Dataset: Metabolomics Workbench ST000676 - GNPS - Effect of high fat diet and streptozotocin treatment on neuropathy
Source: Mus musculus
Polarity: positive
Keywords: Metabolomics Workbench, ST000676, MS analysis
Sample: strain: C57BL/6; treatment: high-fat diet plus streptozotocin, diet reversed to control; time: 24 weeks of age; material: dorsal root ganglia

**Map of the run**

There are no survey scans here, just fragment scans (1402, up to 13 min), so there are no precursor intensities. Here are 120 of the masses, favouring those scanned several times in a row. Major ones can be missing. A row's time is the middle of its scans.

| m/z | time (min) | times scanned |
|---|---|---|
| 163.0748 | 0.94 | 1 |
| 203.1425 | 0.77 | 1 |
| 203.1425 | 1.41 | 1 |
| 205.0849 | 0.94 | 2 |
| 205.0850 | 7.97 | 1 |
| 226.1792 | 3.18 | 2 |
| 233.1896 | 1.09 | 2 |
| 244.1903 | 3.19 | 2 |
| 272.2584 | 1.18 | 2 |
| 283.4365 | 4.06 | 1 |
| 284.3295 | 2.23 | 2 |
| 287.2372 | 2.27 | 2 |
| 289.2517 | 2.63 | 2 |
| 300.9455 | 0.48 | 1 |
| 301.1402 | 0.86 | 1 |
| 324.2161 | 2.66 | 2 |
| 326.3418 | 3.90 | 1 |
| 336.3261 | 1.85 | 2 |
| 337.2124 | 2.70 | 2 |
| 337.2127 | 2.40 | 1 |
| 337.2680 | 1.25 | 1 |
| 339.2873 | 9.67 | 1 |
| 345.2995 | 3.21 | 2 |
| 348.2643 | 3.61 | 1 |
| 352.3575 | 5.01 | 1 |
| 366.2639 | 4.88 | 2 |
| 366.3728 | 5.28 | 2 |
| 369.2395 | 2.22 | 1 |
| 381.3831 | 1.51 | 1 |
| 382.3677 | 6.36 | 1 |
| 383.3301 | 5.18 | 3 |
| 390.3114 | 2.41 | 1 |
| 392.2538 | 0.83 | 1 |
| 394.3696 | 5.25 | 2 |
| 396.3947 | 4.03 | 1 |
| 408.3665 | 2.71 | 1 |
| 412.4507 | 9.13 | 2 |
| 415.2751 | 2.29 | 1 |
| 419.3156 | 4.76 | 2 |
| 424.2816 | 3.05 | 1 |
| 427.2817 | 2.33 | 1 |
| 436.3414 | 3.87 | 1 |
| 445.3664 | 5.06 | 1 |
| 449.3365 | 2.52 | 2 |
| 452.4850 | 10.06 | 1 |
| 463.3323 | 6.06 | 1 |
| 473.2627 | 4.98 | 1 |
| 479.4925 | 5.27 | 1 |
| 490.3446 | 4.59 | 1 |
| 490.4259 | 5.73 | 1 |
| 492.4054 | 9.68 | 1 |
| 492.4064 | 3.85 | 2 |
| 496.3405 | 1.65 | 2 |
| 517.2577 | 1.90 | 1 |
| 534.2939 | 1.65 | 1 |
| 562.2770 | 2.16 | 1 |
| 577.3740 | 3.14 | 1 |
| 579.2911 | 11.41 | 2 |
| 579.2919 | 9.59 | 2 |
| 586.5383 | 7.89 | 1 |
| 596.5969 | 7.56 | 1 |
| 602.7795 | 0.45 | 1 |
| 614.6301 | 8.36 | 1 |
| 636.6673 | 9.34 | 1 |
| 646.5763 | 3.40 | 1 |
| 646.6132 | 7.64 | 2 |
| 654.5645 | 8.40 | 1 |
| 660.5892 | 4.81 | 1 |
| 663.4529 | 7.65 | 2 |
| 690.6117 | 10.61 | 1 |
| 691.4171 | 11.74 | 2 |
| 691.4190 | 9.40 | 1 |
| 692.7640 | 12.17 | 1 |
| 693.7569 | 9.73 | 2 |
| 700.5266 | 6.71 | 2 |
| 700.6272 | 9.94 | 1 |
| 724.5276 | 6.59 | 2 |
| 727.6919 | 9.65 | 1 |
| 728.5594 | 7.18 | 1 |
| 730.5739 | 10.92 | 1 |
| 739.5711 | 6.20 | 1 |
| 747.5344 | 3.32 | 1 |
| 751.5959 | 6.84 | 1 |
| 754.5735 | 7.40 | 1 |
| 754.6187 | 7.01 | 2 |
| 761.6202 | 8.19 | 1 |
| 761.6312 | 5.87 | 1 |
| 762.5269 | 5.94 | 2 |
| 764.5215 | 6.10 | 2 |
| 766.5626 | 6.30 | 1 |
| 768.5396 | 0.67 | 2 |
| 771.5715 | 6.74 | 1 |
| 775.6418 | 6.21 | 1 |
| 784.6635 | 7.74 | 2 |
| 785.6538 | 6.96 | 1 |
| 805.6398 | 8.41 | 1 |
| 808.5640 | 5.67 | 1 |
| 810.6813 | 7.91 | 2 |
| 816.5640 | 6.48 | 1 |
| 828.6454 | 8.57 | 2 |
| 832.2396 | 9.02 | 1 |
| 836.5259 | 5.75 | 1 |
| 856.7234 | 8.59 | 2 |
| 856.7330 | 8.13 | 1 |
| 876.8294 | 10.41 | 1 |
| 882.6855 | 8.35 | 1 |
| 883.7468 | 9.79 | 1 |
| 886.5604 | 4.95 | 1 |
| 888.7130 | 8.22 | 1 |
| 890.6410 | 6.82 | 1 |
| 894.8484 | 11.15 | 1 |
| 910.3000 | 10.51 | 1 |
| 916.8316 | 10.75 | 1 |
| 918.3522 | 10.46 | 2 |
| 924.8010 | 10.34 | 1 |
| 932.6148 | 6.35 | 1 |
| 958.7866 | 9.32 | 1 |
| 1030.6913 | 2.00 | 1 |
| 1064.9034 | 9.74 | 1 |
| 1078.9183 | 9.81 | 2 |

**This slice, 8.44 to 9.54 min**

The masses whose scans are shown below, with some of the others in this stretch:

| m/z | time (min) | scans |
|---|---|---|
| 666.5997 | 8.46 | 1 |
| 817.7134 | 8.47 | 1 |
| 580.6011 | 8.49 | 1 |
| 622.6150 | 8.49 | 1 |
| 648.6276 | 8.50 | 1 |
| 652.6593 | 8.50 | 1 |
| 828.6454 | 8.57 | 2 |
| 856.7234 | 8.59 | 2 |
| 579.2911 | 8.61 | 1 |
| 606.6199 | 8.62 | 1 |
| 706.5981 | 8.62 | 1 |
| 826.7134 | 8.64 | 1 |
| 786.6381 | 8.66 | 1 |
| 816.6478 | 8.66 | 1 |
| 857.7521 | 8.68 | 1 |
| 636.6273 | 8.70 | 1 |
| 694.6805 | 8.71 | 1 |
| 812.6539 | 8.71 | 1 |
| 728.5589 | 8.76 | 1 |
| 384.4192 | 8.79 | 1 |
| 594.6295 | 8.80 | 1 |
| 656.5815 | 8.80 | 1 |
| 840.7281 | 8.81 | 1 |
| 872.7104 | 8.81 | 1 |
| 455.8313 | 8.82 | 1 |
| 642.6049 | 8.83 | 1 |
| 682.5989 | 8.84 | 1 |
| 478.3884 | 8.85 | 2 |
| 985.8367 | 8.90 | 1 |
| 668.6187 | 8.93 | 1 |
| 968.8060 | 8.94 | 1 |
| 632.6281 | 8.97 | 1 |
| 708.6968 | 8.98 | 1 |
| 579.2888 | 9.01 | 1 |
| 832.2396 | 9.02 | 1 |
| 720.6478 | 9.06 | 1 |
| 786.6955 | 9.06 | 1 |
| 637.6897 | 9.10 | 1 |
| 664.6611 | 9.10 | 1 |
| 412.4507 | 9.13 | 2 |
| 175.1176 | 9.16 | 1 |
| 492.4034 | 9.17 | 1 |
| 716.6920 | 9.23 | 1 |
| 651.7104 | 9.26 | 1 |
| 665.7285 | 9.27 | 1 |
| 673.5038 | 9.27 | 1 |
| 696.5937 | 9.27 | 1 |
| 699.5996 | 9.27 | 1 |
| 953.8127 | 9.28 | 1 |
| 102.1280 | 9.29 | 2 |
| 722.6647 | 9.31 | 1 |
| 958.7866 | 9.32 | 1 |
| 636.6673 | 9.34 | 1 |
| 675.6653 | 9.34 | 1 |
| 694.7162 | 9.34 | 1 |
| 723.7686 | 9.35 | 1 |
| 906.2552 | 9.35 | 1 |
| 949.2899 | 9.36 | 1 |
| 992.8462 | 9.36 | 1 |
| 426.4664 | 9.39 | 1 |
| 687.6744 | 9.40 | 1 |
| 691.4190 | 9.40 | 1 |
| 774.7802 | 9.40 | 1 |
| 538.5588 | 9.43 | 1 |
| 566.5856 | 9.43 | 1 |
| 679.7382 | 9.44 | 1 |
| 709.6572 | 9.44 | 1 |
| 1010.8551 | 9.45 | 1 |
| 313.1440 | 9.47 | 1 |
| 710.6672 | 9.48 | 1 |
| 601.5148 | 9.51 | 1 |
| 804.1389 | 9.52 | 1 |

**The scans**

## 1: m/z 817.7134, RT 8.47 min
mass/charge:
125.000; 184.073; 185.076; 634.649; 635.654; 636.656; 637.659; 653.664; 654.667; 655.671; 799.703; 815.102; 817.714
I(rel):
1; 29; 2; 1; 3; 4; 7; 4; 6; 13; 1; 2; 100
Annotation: SM 42:0;O2, C47H97N2O6P, [M+H]+; sphingomyelin by its class-specific fragments.
Assigned peaks: 184.073: C5H15NO4P+; 637.659: C41H85N2O2+ (loss of C6H13O4P); 799.703: C47H96N2O5P+ (loss of H2O); 817.714: precursor

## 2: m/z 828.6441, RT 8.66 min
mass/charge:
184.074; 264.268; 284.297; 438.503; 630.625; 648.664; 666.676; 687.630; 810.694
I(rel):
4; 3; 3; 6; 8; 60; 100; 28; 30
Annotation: Likely the lipid PE 42:2 (C47H90NO8P, [M+H]+). A better scan would help confirm this. (p = 0.85).
Assigned peaks: 184.074: C5H15NO4P+; 438.503: C30H64N+; 648.664: C43H86NO2+ (loss of C4H5O6P); 666.676: C43H88NO3+ (loss of C4H3O5P); 687.630: C45H83O4+ (loss of C2H8NO4P)

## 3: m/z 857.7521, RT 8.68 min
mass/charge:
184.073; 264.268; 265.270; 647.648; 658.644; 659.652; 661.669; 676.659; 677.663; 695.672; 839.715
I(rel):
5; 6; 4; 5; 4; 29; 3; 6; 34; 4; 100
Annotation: Ion formula probably C50H101N2O8+. This ion alone may not settle the call. (p = 0.77).
Assigned peaks: 264.268: C18H34N+; 676.659: C44H86NO3+ (loss of C6H15NO5); 677.663: C48H85O+

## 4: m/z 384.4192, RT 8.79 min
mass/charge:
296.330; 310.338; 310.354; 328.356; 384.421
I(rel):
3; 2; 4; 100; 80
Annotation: Ion formula C25H54NO+; adduct and structure open. (p = 0.90).
Assigned peaks: 328.356: C21H46NO+ (loss of C4H8); 384.421: precursor

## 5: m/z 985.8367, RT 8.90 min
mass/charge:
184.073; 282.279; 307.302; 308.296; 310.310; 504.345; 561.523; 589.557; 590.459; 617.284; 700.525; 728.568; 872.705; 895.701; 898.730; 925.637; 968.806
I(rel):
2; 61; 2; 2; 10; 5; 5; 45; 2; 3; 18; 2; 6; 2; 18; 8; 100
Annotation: Ion C57H113N2O10+, likely [M+NH4]+ of C57H109NO10; structure open. A better scan would help confirm this. (p = 0.70).
Assigned peaks: 282.279: C18H36NO+; 310.310: C20H40NO+; 589.557: C39H73O3+; 700.525: C38H72N2O9+•; 898.730: C52H100NO10+ (loss of C5H13N); 968.806: C57H110NO10+ (loss of NH3)

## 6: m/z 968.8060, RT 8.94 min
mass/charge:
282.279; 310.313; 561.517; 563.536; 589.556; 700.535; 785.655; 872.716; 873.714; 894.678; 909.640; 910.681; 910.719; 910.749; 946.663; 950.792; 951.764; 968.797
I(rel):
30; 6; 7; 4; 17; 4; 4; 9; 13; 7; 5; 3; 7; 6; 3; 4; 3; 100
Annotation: Appears at about the same time as scan 5, and together they fit one molecule, C57H109NO10, as [M+NH4]+ there and [M+H]+ here. From this scan alone: Ion C57H111NO8P+, likely [M+H]+ of C57H110NO8P; structure open. (p = 0.71). Likely class: Glycerophospholipids.
Structure candidates for C57H110NO8P [M+H]+, most likely first: CCCCCCCCC=CCCCCCCCC(=O)OC(COC=CCCCCCCCCCCCCCCCC)COP(=O)(O)OCCNC(=O)CCCCCCCCCCCCCCC 0.21; CCCCC=CCCCCCCCC(=O)OC(COC=CCCCCCCCCCCCCCCCCCCCC)COP(=O)(O)OCCNC(=O)CCCCCCCCCCCCCCC 0.06; CCCCCCCCCC=CCCCCC(=O)OC(COC=CCCCCCCCCCCCCCCCCCC)COP(=O)(O)OCCNC(=O)CCCCCCCCCCCCCCC 0.05; CCCCCC=CCC=CCCCCCCCCOCC(COP(=O)(O)OCCNC(=O)CCCCCCCCCCCCCCC)OC(=O)CCCCCCCCCCCCCCCCC 0.05; CCCCCCCCCCCC=CCCCCC(=O)OC(COC=CCCCCCCCCCCCCCCCC)COP(=O)(O)OCCNC(=O)CCCCCCCCCCCCCCC 0.04; other 0.59
Assigned peaks: 282.279: C18H36NO+; 563.536: C37H71O3+; 589.556: C39H73O3+; 873.714: C54H98O6P+; 910.719: C53H101NO8P+ (loss of C4H10); 950.792: C57H109NO7P+ (loss of H2O); 968.797: precursor

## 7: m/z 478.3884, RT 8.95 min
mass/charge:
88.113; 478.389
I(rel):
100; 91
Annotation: Ion formula probably C29H52NO4+. (p = 0.67). Likely class: Steroids and steroid derivatives.
Assigned peaks: 88.113: C5H14N+; 478.389: precursor

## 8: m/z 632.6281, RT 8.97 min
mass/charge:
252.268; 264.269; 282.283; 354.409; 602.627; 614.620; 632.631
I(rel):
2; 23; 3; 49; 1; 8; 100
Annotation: Ion C42H82NO2+, likely [M+H-H2O]+ of C42H83NO3; structure open. (p = 0.97). Likely class: Sphingolipids.
Assigned peaks: 252.268: C17H34N+; 264.269: C18H34N+; 354.409: C24H52N+; 614.620: C42H80NO+ (loss of H2O); 632.631: precursor

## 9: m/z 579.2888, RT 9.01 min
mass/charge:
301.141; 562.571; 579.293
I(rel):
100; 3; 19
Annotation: Ion formula probably C32H44NaO8+. A better scan would help confirm this. (p = 0.78).
Assigned peaks: 301.141: C16H22NaO4+; 579.293: precursor

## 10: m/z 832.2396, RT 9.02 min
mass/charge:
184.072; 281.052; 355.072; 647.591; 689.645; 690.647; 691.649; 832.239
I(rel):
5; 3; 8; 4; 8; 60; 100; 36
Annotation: Reads as siloxane background ion. A better scan would help confirm this. (p = 0.93)

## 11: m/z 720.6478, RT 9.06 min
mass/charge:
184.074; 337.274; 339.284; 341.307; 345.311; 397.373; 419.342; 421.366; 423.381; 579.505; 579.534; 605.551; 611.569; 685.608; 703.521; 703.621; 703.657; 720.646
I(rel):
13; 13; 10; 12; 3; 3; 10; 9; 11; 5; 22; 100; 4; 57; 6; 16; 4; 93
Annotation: Ion formula probably C45H86NO5+.
Assigned peaks: 337.274: C21H37O3+; 421.366: C27H49O3+; 423.381: C27H51O3+; 579.534: C37H71O4+ (loss of C8H15NO); 605.551: C39H73O4+ (loss of C6H13NO); 685.608: C45H81O4+ (loss of H2O + NH3); 703.621: C45H83O5+ (loss of NH3); 720.646: precursor

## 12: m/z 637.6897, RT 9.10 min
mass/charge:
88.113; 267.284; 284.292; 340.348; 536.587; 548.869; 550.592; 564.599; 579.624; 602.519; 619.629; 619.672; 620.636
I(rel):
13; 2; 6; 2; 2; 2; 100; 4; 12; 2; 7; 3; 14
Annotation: Reads as inorganic or metal-containing ion. (p = 0.80)

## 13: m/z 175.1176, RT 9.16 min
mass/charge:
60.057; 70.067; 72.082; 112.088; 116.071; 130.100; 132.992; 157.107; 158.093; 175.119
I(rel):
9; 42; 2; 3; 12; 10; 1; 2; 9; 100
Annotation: Ion formula probably C6H15N4O2+. A better scan would help confirm this.

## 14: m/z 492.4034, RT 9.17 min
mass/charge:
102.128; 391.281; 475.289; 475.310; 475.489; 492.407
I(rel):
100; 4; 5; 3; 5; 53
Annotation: Ion formula probably C30H54NO4+. A better scan would help confirm this. (p = 0.79)

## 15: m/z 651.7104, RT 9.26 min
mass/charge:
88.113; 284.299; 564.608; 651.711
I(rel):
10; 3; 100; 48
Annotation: Reads as inorganic or metal-containing ion. A better scan would help confirm this. (p = 0.78)

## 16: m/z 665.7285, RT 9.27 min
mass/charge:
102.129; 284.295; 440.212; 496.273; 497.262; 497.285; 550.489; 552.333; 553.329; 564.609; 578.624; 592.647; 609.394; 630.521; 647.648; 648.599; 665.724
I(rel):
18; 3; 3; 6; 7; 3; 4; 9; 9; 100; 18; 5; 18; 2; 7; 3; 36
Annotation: Fragments with one fitting formula: 102.129 C6H16N+. Tentative formulas, best first: C44H93N2O+ 0.19. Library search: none.

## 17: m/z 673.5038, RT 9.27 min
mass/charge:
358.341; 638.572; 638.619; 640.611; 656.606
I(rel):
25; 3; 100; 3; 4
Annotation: Reads as inorganic or metal-containing ion. A better scan would help confirm this. (p = 0.78)

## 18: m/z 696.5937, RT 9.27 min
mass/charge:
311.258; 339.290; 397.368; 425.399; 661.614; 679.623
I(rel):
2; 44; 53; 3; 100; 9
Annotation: Ion formula probably C45H78NO4+. A better scan would help confirm this.

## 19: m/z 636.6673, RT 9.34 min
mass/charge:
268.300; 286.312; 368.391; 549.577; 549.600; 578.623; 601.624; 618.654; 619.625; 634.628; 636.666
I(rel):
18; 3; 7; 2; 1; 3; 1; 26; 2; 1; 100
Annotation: Tentatively N-[(2S,3R)-3-hydroxyoctadecan-2-yl]tetracosanamide, CCCCCCCCCCCCCCCCCCCCCCCC(=O)NC(C)C(O)CCCCCCCCCCCCCCC or a related isomer (C42H85NO2, [M+H]+). (p = 0.53).
Assigned peaks: 268.300: C18H38N+; 578.623: C39H80NO+ (loss of C3H6O); 618.654: C42H84NO+ (loss of H2O); 636.666: precursor

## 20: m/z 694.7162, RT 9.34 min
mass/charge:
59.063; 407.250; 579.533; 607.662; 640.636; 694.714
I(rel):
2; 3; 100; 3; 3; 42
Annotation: Reads as inorganic or metal-containing ion. (p = 0.80)

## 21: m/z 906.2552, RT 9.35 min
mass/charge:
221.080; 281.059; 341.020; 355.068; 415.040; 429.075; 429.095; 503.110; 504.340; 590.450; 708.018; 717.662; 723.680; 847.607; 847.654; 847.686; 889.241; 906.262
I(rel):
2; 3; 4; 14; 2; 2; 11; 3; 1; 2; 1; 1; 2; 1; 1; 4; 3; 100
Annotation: Reads as siloxane background ion. A better scan would help confirm this. (p = 0.93)

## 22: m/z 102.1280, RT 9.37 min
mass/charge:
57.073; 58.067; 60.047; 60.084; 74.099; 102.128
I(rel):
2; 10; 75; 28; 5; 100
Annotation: Ion formula probably C6H16N+.

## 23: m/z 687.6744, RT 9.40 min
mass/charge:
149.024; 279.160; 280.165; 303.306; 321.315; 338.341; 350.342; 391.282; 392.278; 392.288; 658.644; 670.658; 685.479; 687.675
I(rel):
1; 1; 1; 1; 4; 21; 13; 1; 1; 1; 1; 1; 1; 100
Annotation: Tentatively N-[[[(Z)-docos-13-enoyl]amino]methyl]docos-13-enamide, CCCCCCCCC=CCCCCCCCCCCCC(=O)NCNC(=O)CCCCCCCCCCCC=CCCCCCCCC or a related isomer (C45H86N2O2, [M+H]+). (p = 0.58).
Assigned peaks: 303.306: C22H39+; 321.315: C22H41O+; 338.341: C22H44NO+; 350.342: C23H44NO+; 687.675: precursor

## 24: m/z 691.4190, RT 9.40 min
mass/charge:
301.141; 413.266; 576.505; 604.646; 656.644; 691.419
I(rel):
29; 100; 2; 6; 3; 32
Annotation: Ion formula probably C40H60NaO8+. (p = 0.65).
Assigned peaks: 301.141: C16H22NaO4+; 691.419: precursor

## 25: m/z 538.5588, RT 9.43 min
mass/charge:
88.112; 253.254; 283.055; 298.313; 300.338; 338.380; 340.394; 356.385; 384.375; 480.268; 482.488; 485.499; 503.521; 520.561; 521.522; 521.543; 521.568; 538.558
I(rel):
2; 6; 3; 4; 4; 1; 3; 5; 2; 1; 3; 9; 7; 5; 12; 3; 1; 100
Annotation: Ion formula probably C35H72NO2+. A better scan would help confirm this.

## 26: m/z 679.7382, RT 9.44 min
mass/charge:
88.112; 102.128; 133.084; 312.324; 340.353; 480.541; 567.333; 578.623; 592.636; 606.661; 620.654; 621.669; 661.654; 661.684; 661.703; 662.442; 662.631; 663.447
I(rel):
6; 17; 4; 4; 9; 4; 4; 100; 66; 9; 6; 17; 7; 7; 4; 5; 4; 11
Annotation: Reads as inorganic or metal-containing ion. (p = 0.80)

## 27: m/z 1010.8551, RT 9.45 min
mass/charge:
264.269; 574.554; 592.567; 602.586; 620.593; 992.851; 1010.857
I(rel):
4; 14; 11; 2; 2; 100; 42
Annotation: Ion C60H116NO10+, likely [M+H]+ of C60H115NO10; structure open. (p = 0.97). Likely class: Sphingolipids.
Structure candidates for C60H115NO10 [M+H]+, most likely first: CCCCCCCCCCCCCC=CC(O)C(COC1OC(CO)C(O)C(O)C1OC(=O)CCCCCCCCCCCCCCC)NC(=O)C(O)CCCCCCCCCCCCCCCCCC 0.27; CCCCCCCCCCCC=CC(O)C(COC1OC(CO)C(O)C(O)C1OC(=O)CCCCCCCCCCCCCCC)NC(=O)C(O)CCCCCCCCCCCCCCCCCCCC 0.03; other 0.70
Assigned peaks: 264.269: C18H34N+; 574.554: C38H72NO2+; 592.567: C38H74NO3+; 992.851: C60H114NO9+ (loss of H2O); 1010.857: precursor

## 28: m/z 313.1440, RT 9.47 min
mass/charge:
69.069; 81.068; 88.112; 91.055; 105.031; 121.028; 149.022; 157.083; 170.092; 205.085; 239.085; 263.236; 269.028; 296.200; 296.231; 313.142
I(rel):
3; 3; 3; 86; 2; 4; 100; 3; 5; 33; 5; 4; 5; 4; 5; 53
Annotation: [M+H]+ of C19H20O4; probably Benzyl butyl phthalate, CCCCOC(=O)c1ccccc1C(=O)OCc1ccccc1 or a near isomer. (p = 0.71). Likely class: Benzene and substituted derivatives.
Assigned peaks: 91.055: C7H7+; 149.022: C8H5O3+ (loss of C11H16O); 205.085: C12H13O3+ (loss of C7H8O); 313.142: precursor

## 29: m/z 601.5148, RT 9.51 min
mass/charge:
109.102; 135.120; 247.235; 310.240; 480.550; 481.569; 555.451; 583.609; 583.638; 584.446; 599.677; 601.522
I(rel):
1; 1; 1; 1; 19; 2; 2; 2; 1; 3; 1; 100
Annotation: Reads as inorganic or metal-containing ion. (p = 0.80)

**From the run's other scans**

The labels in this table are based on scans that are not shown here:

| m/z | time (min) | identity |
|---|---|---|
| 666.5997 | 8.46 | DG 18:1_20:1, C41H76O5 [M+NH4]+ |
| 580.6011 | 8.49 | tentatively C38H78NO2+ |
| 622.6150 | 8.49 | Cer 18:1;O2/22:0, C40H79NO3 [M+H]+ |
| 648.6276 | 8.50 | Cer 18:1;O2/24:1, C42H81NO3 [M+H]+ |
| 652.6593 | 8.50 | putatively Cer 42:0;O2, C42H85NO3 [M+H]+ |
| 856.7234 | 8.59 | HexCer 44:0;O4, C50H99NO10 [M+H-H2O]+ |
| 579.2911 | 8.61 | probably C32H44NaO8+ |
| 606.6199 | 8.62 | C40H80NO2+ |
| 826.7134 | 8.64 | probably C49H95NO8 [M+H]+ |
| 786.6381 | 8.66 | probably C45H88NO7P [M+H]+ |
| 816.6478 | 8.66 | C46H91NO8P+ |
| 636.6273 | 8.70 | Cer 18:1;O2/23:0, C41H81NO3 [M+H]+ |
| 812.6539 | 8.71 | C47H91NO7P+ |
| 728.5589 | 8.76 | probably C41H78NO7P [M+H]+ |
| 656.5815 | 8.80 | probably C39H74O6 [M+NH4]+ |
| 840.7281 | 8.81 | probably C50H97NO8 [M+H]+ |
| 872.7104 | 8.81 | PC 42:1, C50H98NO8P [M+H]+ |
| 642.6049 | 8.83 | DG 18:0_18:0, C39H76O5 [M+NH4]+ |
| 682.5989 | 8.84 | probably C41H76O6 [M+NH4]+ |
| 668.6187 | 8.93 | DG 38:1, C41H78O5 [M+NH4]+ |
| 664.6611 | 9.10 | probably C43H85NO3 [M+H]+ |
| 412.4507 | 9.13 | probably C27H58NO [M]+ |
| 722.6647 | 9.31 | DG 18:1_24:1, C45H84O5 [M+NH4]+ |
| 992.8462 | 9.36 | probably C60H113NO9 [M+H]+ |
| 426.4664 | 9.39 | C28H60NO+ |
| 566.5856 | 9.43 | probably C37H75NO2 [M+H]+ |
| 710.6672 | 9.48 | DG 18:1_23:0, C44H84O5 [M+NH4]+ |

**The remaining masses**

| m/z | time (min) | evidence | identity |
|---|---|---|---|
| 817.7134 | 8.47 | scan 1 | SM 42:0;O2, C47H97N2O6P [M+H]+ |
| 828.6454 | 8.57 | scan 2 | likely PE 42:2, C47H90NO8P [M+H]+ |
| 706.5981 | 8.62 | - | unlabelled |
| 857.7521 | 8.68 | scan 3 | tentatively C50H101N2O8+ |
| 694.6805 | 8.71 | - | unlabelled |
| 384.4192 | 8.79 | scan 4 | C25H54NO+ |
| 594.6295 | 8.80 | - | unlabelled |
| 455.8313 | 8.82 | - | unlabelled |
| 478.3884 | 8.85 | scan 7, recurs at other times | tentatively C29H52NO4+ (perhaps background, or a peak's tail) |
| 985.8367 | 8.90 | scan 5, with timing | probably C57H109NO10 [M+NH4]+, though it may just be [M+NH4]+ of the molecule that gives 968.8060 (C57H110NO8P) |
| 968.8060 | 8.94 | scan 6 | probably C57H110NO8P [M+H]+ |
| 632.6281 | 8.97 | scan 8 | probably C42H83NO3 [M+H-H2O]+ |
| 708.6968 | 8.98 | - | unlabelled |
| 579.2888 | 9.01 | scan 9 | tentatively C32H44NaO8+ |
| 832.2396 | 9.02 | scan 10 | probably a siloxane background ion |
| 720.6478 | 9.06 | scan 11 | tentatively C45H86NO5+ |
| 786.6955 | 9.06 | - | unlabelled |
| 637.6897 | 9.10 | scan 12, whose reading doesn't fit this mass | unlabelled |
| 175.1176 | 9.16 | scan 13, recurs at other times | tentatively C6H15N4O2+ (perhaps background, or a peak's tail) |
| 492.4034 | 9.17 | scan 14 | tentatively C30H54NO4+ |
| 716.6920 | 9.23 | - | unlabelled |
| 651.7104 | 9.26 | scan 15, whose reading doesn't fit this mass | unlabelled |
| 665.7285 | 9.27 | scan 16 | unlabelled |
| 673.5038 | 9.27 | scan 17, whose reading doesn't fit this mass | unlabelled |
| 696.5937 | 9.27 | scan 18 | tentatively C45H78NO4+ |
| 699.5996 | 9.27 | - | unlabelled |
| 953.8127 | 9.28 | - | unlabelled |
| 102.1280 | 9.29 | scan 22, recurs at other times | tentatively C6H16N+ (perhaps background, or a peak's tail) |
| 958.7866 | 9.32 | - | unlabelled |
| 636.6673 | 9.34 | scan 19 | tentatively N-[(2S,3R)-3-hydroxyoctadecan-2-yl]tetracosanamide or an isomer, C42H85NO2 [M+H]+ |
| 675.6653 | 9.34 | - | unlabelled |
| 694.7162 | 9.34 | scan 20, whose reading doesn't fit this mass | unlabelled |
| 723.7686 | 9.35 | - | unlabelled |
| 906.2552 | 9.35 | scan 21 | probably a siloxane background ion |
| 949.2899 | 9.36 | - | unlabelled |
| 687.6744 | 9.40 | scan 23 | tentatively N-[[[(Z)-docos-13-enoyl]amino]methyl]docos-13-enamide or an isomer, C45H86N2O2 [M+H]+, usually a lab contaminant |
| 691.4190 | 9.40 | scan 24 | tentatively C40H60NaO8+ |
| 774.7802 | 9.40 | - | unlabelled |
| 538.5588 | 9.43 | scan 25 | tentatively C35H72NO2+ |
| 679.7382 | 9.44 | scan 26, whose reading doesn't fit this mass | unlabelled |
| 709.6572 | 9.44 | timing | probably [M+Na]+ of the molecule that gives 687.6744 (C45H86N2O2), usually a lab contaminant |
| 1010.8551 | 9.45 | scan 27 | probably C60H115NO10 [M+H]+ |
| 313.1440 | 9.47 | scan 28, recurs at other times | likely Benzyl butyl phthalate or an isomer, C19H20O4 [M+H]+, usually a lab contaminant (perhaps background, or a peak's tail) |
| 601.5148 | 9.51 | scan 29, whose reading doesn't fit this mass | unlabelled |
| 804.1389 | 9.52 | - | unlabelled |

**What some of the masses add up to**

- At 9.40 min, 2 masses probably come from one molecule, tentatively N-[[[(Z)-docos-13-enoyl]amino]methyl]docos-13-enamide or an isomer (C45H86N2O2), usually a lab contaminant: 687.6744 [M+H]+ and 709.6572 [M+Na]+.